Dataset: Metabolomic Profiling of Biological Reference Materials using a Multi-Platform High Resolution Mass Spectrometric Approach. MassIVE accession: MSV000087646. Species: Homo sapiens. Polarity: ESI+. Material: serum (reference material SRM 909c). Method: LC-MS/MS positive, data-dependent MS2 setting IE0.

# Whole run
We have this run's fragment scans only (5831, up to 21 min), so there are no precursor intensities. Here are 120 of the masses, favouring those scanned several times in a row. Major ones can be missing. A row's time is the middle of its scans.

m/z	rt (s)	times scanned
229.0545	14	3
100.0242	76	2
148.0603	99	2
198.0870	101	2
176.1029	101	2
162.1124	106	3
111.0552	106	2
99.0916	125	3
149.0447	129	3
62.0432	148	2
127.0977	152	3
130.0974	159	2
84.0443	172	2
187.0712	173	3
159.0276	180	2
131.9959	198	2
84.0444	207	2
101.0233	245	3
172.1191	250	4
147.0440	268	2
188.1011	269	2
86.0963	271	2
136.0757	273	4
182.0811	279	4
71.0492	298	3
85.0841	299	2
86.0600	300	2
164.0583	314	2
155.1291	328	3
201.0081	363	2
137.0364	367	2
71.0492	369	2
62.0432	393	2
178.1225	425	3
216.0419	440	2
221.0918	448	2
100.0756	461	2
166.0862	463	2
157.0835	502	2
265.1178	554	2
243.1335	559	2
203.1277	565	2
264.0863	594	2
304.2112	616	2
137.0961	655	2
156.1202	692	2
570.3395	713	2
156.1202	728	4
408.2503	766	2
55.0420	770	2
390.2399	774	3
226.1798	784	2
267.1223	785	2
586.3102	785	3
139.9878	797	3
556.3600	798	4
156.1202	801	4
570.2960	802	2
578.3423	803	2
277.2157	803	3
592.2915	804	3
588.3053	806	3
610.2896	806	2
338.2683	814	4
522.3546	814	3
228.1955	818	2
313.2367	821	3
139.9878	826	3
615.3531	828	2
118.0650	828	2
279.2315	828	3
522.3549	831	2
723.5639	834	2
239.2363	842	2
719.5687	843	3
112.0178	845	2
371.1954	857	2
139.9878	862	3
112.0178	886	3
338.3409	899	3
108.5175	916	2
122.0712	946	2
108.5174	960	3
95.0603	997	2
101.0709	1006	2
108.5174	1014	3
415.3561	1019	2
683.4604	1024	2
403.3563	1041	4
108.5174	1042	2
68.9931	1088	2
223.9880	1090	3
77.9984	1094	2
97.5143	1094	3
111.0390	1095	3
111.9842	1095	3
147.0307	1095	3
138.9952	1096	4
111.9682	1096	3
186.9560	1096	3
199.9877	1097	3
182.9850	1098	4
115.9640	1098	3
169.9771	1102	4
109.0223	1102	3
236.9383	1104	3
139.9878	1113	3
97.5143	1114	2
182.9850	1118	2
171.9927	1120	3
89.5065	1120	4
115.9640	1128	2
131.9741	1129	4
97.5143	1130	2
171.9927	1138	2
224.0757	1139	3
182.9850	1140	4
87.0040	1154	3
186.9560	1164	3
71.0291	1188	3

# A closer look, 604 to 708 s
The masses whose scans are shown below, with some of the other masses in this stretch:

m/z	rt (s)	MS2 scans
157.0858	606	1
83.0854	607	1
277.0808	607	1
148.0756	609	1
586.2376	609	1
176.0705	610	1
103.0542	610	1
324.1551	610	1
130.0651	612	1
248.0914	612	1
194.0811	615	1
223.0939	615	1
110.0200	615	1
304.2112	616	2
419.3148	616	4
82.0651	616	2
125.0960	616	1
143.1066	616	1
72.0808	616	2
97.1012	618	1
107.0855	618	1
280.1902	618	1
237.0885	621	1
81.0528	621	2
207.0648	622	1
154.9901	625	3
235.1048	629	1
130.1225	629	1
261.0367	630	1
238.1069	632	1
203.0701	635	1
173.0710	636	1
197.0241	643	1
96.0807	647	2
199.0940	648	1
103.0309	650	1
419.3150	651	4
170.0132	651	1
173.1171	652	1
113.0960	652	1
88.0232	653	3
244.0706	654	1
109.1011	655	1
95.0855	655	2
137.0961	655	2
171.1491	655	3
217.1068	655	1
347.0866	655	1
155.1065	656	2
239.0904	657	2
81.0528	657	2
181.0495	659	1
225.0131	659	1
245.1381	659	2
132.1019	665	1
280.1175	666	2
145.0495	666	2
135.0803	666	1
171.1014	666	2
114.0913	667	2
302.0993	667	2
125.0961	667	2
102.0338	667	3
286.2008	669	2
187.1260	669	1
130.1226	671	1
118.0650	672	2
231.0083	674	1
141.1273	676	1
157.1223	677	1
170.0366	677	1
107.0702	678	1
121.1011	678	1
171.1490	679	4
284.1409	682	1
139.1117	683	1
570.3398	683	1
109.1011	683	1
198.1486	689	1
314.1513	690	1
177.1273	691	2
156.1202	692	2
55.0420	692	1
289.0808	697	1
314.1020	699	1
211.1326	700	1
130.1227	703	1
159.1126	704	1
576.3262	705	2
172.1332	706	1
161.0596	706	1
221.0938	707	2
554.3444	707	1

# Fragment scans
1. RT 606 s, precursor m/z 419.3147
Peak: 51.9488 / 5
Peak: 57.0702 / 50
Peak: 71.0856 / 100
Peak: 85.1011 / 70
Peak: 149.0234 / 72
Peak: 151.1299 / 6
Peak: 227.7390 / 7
C26H43O4+; most likely C26H42O4 as [M+H]+. No structure assigned. (p = 0.97). Class: Benzene and substituted derivatives.
Peaks:
m/z 149.0234 C8H5O3+
m/z 85.1011 C6H13+
m/z 71.0856 C5H11+
m/z 57.0702 C4H9+

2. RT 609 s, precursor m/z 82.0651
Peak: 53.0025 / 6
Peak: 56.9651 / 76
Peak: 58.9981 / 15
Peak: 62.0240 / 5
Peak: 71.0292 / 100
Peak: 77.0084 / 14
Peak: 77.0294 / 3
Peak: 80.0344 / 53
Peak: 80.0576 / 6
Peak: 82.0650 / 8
Composition C5H8N+; not identified further. This ion alone may not settle the call. Much of the strong signal is not assigned to this ion.

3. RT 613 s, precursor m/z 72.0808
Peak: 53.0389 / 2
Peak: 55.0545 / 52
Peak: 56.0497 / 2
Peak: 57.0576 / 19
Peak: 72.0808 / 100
C4H10N+; most likely C4H9N as [M+H]+. No structure assigned. (p = 0.92).
Structure candidates, most likely first:
Pyrrolidine, C1CCNC1 as [M+H]+ (0.38)
1-amino-2-methylpropan-2-ol, CC(C)(O)CN as [M+H-H2O]+ (0.05)
not listed (0.57)
Peaks:
m/z 72.0808 precursor
m/z 55.0545 C4H7+

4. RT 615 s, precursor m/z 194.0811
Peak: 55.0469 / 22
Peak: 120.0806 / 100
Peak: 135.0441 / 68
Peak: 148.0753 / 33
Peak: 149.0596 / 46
Tentatively N-Formyl-phenylalanine, O=CNC(Cc1ccccc1)C(=O)O (C10H11NO3, [M+H]+). (p = 0.62).
Structure candidates for C10H11NO3 [M+H]+, most likely first:
N-Formyl-phenylalanine, O=CNC(Cc1ccccc1)C(=O)O (0.62)
Phenylacetylglycine, O=C(O)CNC(=O)Cc1ccccc1 (0.06)
not listed (0.32)
Peaks:
m/z 149.0596 C9H9O2+
m/z 148.0753 C9H10NO+
m/z 135.0441 C8H7O2+
m/z 120.0806 C8H10N+

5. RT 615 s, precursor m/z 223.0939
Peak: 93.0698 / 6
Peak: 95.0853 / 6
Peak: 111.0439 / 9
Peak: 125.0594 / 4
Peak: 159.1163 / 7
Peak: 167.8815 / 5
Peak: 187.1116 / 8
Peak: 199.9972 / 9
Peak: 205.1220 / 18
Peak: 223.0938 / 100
Composition C10H16NaO4+; not identified further. This ion alone may not settle the call.

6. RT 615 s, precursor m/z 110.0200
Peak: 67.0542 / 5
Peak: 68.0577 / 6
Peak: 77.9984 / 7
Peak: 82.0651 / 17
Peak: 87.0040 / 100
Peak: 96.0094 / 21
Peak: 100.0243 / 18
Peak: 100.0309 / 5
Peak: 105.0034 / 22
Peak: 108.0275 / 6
Likely inorganic or metal-containing ion. A better scan would help confirm this. (p = 0.90)

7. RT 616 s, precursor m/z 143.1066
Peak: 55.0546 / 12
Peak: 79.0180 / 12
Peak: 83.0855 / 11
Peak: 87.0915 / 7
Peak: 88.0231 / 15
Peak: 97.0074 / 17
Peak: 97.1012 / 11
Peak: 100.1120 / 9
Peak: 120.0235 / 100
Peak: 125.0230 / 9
C8H15O2+; most likely C8H14O2 as [M+H]+. No structure assigned. Much of the strong signal is not assigned to this ion.

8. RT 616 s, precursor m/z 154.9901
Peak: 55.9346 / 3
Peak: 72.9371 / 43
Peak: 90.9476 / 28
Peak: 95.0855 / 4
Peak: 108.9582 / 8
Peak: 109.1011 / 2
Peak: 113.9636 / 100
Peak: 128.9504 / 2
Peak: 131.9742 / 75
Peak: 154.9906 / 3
Likely inorganic or metal-containing ion. (p = 0.80)

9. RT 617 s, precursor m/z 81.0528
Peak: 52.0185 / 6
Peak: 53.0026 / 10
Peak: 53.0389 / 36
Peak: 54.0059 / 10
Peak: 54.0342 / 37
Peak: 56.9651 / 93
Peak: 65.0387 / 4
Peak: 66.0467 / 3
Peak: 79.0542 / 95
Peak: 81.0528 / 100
No confident match or formula.

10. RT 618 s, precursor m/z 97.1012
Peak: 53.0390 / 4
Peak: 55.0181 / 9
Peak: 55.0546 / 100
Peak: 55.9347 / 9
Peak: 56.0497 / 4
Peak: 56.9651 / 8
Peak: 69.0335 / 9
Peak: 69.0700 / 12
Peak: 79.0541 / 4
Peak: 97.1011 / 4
Composition C7H13+; not identified further. May be an in-source fragment. (p = 0.96).
Peaks:
m/z 97.1011 precursor
m/z 69.0700 C5H9+
m/z 55.0546 C4H7+

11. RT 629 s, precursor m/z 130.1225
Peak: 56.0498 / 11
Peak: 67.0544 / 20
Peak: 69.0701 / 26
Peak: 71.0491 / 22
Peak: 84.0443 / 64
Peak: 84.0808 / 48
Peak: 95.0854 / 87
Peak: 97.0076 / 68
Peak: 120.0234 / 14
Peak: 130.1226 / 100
Composition C7H16NO+; not identified further. (p = 0.99).
Peaks:
m/z 130.1226 precursor
m/z 95.0854 C7H11+
m/z 84.0808 C5H10N+
m/z 71.0491 C4H7O+
m/z 69.0701 C5H9+
m/z 67.0544 C5H7+
m/z 56.0498 C3H6N+

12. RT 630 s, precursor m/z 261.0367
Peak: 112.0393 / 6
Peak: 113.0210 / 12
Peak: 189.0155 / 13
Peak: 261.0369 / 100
Ion formula probably C11H10NaO6+. (p = 0.50).
Structure candidates for C11H10O6 [M+Na]+, most likely first:
2-(2-carboxyethoxycarbonyl)benzoic acid, O=C(O)CCOC(=O)c1ccccc1C(=O)O (0.27)
not listed (0.73)
Peaks:
m/z 261.0369 precursor
m/z 189.0155 C8H6NaO4+
m/z 113.0210 C3H6NaO3+

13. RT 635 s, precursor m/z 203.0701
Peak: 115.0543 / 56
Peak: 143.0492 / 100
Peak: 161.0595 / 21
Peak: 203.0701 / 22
Composition C12H11O3+; not identified further. (p = 1.00).
Peaks:
m/z 203.0701 precursor
m/z 161.0595 C10H9O2+
m/z 143.0492 C10H7O+
m/z 115.0543 C9H7+

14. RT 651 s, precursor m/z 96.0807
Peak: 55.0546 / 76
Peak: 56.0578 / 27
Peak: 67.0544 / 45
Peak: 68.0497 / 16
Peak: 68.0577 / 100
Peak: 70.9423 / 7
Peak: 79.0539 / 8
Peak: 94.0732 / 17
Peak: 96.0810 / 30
Mass differences fit C2H4 to 68.0497. Fragments with one fitting formula: 79.0539 C6H7+, 68.0497 C4H6N+, 67.0544 C5H7+, 55.0546 C4H7+.

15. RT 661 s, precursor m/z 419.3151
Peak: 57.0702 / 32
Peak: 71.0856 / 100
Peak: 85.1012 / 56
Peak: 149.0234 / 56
C26H43O4+; most likely C26H42O4 as [M+H]+. No structure assigned. (p = 0.98). Class: Benzene and substituted derivatives.
Peaks:
m/z 149.0234 C8H5O3+
m/z 85.1012 C6H13+
m/z 71.0856 C5H11+
m/z 57.0702 C4H9+

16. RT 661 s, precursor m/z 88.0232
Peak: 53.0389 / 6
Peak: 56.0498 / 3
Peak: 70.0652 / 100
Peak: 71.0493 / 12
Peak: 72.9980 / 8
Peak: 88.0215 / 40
No confident match or formula.

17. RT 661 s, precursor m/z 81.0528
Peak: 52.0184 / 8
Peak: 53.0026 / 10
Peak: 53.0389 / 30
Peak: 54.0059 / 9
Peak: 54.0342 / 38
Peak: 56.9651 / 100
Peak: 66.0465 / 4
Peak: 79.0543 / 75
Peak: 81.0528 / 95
No confident match or formula.

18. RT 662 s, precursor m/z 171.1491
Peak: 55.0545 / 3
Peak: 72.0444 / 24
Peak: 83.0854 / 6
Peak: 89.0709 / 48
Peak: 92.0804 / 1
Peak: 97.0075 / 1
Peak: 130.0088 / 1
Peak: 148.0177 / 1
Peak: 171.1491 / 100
C9H19N2O+; most likely C9H18N2O as [M+H]+. No structure assigned. (p = 0.90).
Structure candidates for C9H18N2O [M+H]+, most likely first:
3-Cyclohexyl-1,1-dimethylurea, CN(C)C(=O)NC1CCCCC1 (0.28)
not listed (0.72)
Peaks:
m/z 171.1491 precursor
m/z 89.0709 C3H9N2O+
m/z 83.0854 C6H11+
m/z 72.0444 C3H6NO+
m/z 55.0545 C4H7+

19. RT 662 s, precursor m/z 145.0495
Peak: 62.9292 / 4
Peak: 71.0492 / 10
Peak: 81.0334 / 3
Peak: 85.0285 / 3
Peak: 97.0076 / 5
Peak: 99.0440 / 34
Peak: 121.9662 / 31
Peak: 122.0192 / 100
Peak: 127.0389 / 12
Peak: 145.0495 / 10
Composition C6H9O4+; not identified further. May be an in-source fragment. Much of the strong signal is not assigned to this ion.

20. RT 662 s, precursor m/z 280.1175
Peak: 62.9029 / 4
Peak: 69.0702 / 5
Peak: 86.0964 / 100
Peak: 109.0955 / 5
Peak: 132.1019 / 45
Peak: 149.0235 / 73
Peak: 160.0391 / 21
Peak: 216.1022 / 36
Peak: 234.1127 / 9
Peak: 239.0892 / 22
Tentatively 2-[[(1S)-1-carboxy-3-methylbutyl]carbamoyl]benzoic acid, CC(C)CC(NC(=O)c1ccccc1C(=O)O)C(=O)O or a related isomer (C14H17NO5, [M+H]+). (p = 0.56).
Peaks:
m/z 234.1127 C13H16NO3+
m/z 216.1022 C13H14NO2+
m/z 160.0391 C9H6NO2+
m/z 149.0235 C8H5O3+
m/z 132.1019 C6H14NO2+
m/z 86.0964 C5H12N+
m/z 69.0702 C5H9+

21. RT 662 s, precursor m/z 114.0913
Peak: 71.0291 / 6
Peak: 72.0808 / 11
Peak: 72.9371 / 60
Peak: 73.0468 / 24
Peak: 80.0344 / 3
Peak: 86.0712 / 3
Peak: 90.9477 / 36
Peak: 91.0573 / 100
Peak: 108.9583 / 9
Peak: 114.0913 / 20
Composition C6H12NO+; not identified further. This ion alone may not settle the call. Much of the strong signal is not assigned to this ion.

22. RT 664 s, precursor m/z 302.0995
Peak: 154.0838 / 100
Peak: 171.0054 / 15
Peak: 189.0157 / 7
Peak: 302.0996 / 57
Elutes with scan 20, and together they fit one molecule, C14H17NO5, as [M+H]+ there and [M+Na]+ here. So this ion is probably C14H17NNaO5+.
Structure candidates for C14H17NO5 [M+Na]+, most likely first:
COC(=O)C(C)CN(C)C(=O)c1ccccc1C(=O)O (0.07)
2-[(3-methoxyoxolan-3-yl)methylcarbamoyl]benzoic acid, COC1(CNC(=O)c2ccccc2C(=O)O)CCOC1 (0.04)
2-[(3-ethoxy-3-oxopropyl)-methylcarbamoyl]benzoic acid, CCOC(=O)CCN(C)C(=O)c1ccccc1C(=O)O (0.04)
2-[[(1S)-1-carboxy-3-methylbutyl]carbamoyl]benzoic acid, CC(C)CC(NC(=O)c1ccccc1C(=O)O)C(=O)O (0.04)
2-[[(3S,4R)-4-ethoxyoxolan-3-yl]carbamoyl]benzoic acid, CCOC1COCC1NC(=O)c1ccccc1C(=O)O (0.04)
not listed (0.77)
Peaks:
m/z 302.0996 precursor
m/z 189.0157 C8H6NaO4+
m/z 154.0838 C6H13NNaO2+

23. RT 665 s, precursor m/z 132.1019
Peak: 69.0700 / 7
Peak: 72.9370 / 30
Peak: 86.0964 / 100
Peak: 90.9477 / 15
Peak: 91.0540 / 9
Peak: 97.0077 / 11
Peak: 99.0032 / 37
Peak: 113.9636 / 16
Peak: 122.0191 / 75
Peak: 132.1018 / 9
C6H14NO2+; most likely C6H13NO2 as [M+H]+. No structure assigned. Much of the strong signal is not assigned to this ion.

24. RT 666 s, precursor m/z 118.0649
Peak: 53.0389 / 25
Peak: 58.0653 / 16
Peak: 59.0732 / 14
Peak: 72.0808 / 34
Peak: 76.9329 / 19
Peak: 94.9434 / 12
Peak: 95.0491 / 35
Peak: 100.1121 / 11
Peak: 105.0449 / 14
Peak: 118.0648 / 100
Composition C8H8N+; not identified further.

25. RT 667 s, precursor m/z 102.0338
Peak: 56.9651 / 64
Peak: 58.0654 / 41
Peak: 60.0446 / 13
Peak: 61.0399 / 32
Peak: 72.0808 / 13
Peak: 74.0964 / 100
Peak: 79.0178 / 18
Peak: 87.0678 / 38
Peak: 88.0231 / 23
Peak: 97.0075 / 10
Not annotated.

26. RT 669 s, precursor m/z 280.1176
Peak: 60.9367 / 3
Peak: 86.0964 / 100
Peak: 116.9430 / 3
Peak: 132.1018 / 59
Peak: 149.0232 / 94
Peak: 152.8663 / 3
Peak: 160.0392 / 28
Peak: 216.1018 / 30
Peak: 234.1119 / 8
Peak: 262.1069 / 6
Tentatively 2-[[(1S)-1-carboxy-3-methylbutyl]carbamoyl]benzoic acid, CC(C)CC(NC(=O)c1ccccc1C(=O)O)C(=O)O or a related isomer (C14H17NO5, [M+H]+). (p = 0.57).
Peaks:
m/z 262.1069 C14H16NO4+
m/z 234.1119 C13H16NO3+
m/z 216.1018 C13H14NO2+
m/z 160.0392 C9H6NO2+
m/z 149.0232 C8H5O3+
m/z 132.1018 C6H14NO2+
m/z 86.0964 C5H12N+

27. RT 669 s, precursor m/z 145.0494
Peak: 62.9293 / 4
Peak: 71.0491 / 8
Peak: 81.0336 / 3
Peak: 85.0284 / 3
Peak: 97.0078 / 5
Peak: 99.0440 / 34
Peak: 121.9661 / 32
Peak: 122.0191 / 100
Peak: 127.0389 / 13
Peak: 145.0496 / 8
Composition C6H9O4+; not identified further. Much of the strong signal is not assigned to this ion.

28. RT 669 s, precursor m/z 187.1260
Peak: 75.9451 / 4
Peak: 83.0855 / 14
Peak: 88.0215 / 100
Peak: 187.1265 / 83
C9H19N2S+; most likely C9H18N2S as [M+H]+. No structure assigned. (p = 0.89).
Structure candidates for C9H18N2S [M+H]+, most likely first:
3-cyclohexyl-1,1-dimethylthiourea, CN(C)C(=S)NC1CCCCC1 (0.07)
N,4-diethyl-4-methyl-1,3-thiazinan-2-imine, CCN=C1NC(C)(CC)CCS1 (0.04)
not listed (0.89)
Peaks:
m/z 187.1265 precursor
m/z 88.0215 C3H6NS+
m/z 83.0855 C6H11+

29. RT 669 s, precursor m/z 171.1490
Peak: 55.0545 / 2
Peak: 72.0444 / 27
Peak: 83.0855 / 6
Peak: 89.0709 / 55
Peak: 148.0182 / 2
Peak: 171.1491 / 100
C9H19N2O+; most likely C9H18N2O as [M+H]+. No structure assigned. (p = 0.90).
Structure candidates for C9H18N2O [M+H]+, most likely first:
3-Cyclohexyl-1,1-dimethylurea, CN(C)C(=O)NC1CCCCC1 (0.28)
not listed (0.72)
Peaks:
m/z 171.1491 precursor
m/z 89.0709 C3H9N2O+
m/z 83.0855 C6H11+
m/z 72.0444 C3H6NO+

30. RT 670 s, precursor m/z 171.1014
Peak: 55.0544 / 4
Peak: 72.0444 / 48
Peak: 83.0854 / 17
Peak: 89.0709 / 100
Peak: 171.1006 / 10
Composition C9H15O3+; not identified further.

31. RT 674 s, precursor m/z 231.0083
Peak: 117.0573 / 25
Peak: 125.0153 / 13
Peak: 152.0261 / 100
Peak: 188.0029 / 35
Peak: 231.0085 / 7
C9H9Cl2N2O+; most likely C9H8Cl2N2O as [M+H]+. No structure assigned. (p = 0.82).
Peaks:
m/z 231.0085 precursor
m/z 188.0029 C8H8Cl2N+
m/z 152.0261 C8H7ClN+
m/z 125.0153 C7H6Cl+
m/z 117.0573 C8H7N+•

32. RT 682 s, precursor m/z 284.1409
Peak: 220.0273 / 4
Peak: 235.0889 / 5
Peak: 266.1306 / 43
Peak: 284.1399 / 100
C15H23ClNO2+; most likely C15H22ClNO2 as [M+H]+. No structure assigned. (p = 0.87).
Peaks:
m/z 284.1399 precursor
m/z 266.1306 C15H21ClNO+
m/z 235.0889 C14H16ClO+

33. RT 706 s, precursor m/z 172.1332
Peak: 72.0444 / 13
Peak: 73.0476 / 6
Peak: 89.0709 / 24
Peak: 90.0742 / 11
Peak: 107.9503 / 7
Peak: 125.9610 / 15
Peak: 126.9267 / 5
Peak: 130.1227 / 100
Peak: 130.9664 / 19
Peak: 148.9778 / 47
Composition C9H18NO2+; not identified further. This ion alone may not settle the call.

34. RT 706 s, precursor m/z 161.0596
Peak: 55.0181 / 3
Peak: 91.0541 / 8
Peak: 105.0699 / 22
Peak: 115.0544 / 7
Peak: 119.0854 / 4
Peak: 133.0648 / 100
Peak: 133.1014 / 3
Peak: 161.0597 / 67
Composition C10H9O2+; not identified further. May be an in-source fragment. (p = 1.00).
Peaks:
m/z 161.0597 precursor
m/z 133.0648 C9H9O+
m/z 115.0544 C9H7+
m/z 105.0699 C8H9+
m/z 91.0541 C7H7+

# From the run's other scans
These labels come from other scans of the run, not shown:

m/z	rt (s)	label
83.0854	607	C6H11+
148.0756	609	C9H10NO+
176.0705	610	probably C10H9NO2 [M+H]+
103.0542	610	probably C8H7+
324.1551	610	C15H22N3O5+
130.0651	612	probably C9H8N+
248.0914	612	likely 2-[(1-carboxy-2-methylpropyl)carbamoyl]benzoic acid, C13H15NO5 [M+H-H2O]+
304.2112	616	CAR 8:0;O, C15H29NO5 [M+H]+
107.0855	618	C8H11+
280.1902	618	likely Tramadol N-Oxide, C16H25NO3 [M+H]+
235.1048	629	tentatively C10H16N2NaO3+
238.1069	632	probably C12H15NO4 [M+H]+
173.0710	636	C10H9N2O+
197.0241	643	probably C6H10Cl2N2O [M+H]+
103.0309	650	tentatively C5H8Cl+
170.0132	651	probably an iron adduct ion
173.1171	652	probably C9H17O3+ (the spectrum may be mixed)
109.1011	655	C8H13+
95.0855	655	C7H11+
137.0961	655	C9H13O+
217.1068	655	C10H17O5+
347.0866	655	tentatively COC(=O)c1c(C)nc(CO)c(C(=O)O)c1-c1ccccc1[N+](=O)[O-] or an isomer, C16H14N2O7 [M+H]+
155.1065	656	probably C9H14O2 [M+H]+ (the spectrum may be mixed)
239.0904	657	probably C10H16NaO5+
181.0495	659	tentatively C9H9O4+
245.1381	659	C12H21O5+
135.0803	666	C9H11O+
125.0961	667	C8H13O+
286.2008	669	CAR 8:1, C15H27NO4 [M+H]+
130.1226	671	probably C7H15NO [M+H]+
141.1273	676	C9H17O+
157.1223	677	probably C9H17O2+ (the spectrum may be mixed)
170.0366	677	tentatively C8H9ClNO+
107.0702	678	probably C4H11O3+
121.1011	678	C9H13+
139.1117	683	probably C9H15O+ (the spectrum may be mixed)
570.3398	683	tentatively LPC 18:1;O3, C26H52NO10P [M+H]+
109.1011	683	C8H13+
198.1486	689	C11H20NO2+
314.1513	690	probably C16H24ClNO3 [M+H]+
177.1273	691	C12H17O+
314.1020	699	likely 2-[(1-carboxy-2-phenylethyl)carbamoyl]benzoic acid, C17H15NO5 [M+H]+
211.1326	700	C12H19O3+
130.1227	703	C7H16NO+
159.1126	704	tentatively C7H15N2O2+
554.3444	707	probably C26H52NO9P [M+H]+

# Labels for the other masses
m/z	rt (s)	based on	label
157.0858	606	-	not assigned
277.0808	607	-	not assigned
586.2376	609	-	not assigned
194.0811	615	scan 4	tentatively N-Formyl-phenylalanine, C10H11NO3 [M+H]+
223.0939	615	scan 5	probably C10H16NaO4+
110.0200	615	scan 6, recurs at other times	probably an inorganic or metal-containing ion (perhaps background, or a peak's tail)
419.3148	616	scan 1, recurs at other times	probably C26H42O4 [M+H]+ (perhaps background, or a peak's tail)
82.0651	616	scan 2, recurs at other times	probably C5H8N+ (the spectrum may be mixed) (perhaps background, or a peak's tail)
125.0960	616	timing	probably [M+H-H2O]+ of the molecule that gives 143.1066 (C8H14O2)
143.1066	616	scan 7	probably C8H14O2 [M+H]+ (the spectrum may be mixed)
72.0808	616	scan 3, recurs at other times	probably C4H9N [M+H]+ (perhaps background, or a peak's tail)
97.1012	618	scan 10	probably C7H13+
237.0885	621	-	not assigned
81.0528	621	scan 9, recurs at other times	not assigned (perhaps background, or a peak's tail)
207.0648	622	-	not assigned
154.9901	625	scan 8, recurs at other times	probably an inorganic or metal-containing ion (perhaps background, or a peak's tail)
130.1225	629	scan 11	C7H16NO+
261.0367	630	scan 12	tentatively C11H10NaO6+
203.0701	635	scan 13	C12H11O3+
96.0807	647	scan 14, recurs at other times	not assigned (perhaps background, or a peak's tail)
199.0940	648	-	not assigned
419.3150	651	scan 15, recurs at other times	probably C26H42O4 [M+H]+ (perhaps background, or a peak's tail)
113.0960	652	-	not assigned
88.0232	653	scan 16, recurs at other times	not assigned (perhaps background, or a peak's tail)
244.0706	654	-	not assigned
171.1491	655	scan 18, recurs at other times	probably C9H18N2O [M+H]+ (perhaps background, or a peak's tail)
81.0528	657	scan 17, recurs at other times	not assigned (perhaps background, or a peak's tail)
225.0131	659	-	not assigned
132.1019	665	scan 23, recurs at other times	probably C6H13NO2 [M+H]+ (the spectrum may be mixed) (perhaps background, or a peak's tail)
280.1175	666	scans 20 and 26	tentatively 2-[[(1S)-1-carboxy-3-methylbutyl]carbamoyl]benzoic acid or an isomer, C14H17NO5 [M+H]+
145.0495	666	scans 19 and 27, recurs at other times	probably C6H9O4+ (the spectrum may be mixed) (perhaps background, or a peak's tail)
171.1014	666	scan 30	probably C9H15O3+
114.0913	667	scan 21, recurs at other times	probably C6H12NO+ (the spectrum may be mixed) (perhaps background, or a peak's tail)
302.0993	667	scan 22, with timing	probably [M+Na]+ of the molecule that gives 280.1175 (C14H17NO5)
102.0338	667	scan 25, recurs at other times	not assigned (perhaps background, or a peak's tail)
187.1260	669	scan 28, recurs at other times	probably C9H18N2S [M+H]+ (perhaps background, or a peak's tail)
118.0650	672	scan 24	probably C8H8N+
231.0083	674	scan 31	probably C9H8Cl2N2O [M+H]+
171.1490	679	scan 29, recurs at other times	probably C9H18N2O [M+H]+ (perhaps background, or a peak's tail)
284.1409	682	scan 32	probably C15H22ClNO2 [M+H]+
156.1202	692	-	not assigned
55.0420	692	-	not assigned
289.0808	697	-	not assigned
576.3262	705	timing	probably [M+Na]+ of the molecule that gives 554.3444 (C26H52NO9P)
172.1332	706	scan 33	probably C9H18NO2+
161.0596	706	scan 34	C10H9O2+
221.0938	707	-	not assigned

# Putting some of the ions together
- At 616 s, 2 masses probably come from one molecule, C8H14O2: 143.1066 [M+H]+ and 125.0960 [M+H-H2O]+.
- At 666 s, 2 masses probably come from one molecule, tentatively 2-[[(1S)-1-carboxy-3-methylbutyl]carbamoyl]benzoic acid or an isomer (C14H17NO5): 280.1175 [M+H]+ and 302.0993 [M+Na]+.
- At 707 s, 2 masses probably come from one molecule, C26H52NO9P: 554.3444 [M+H]+ and 576.3262 [M+Na]+.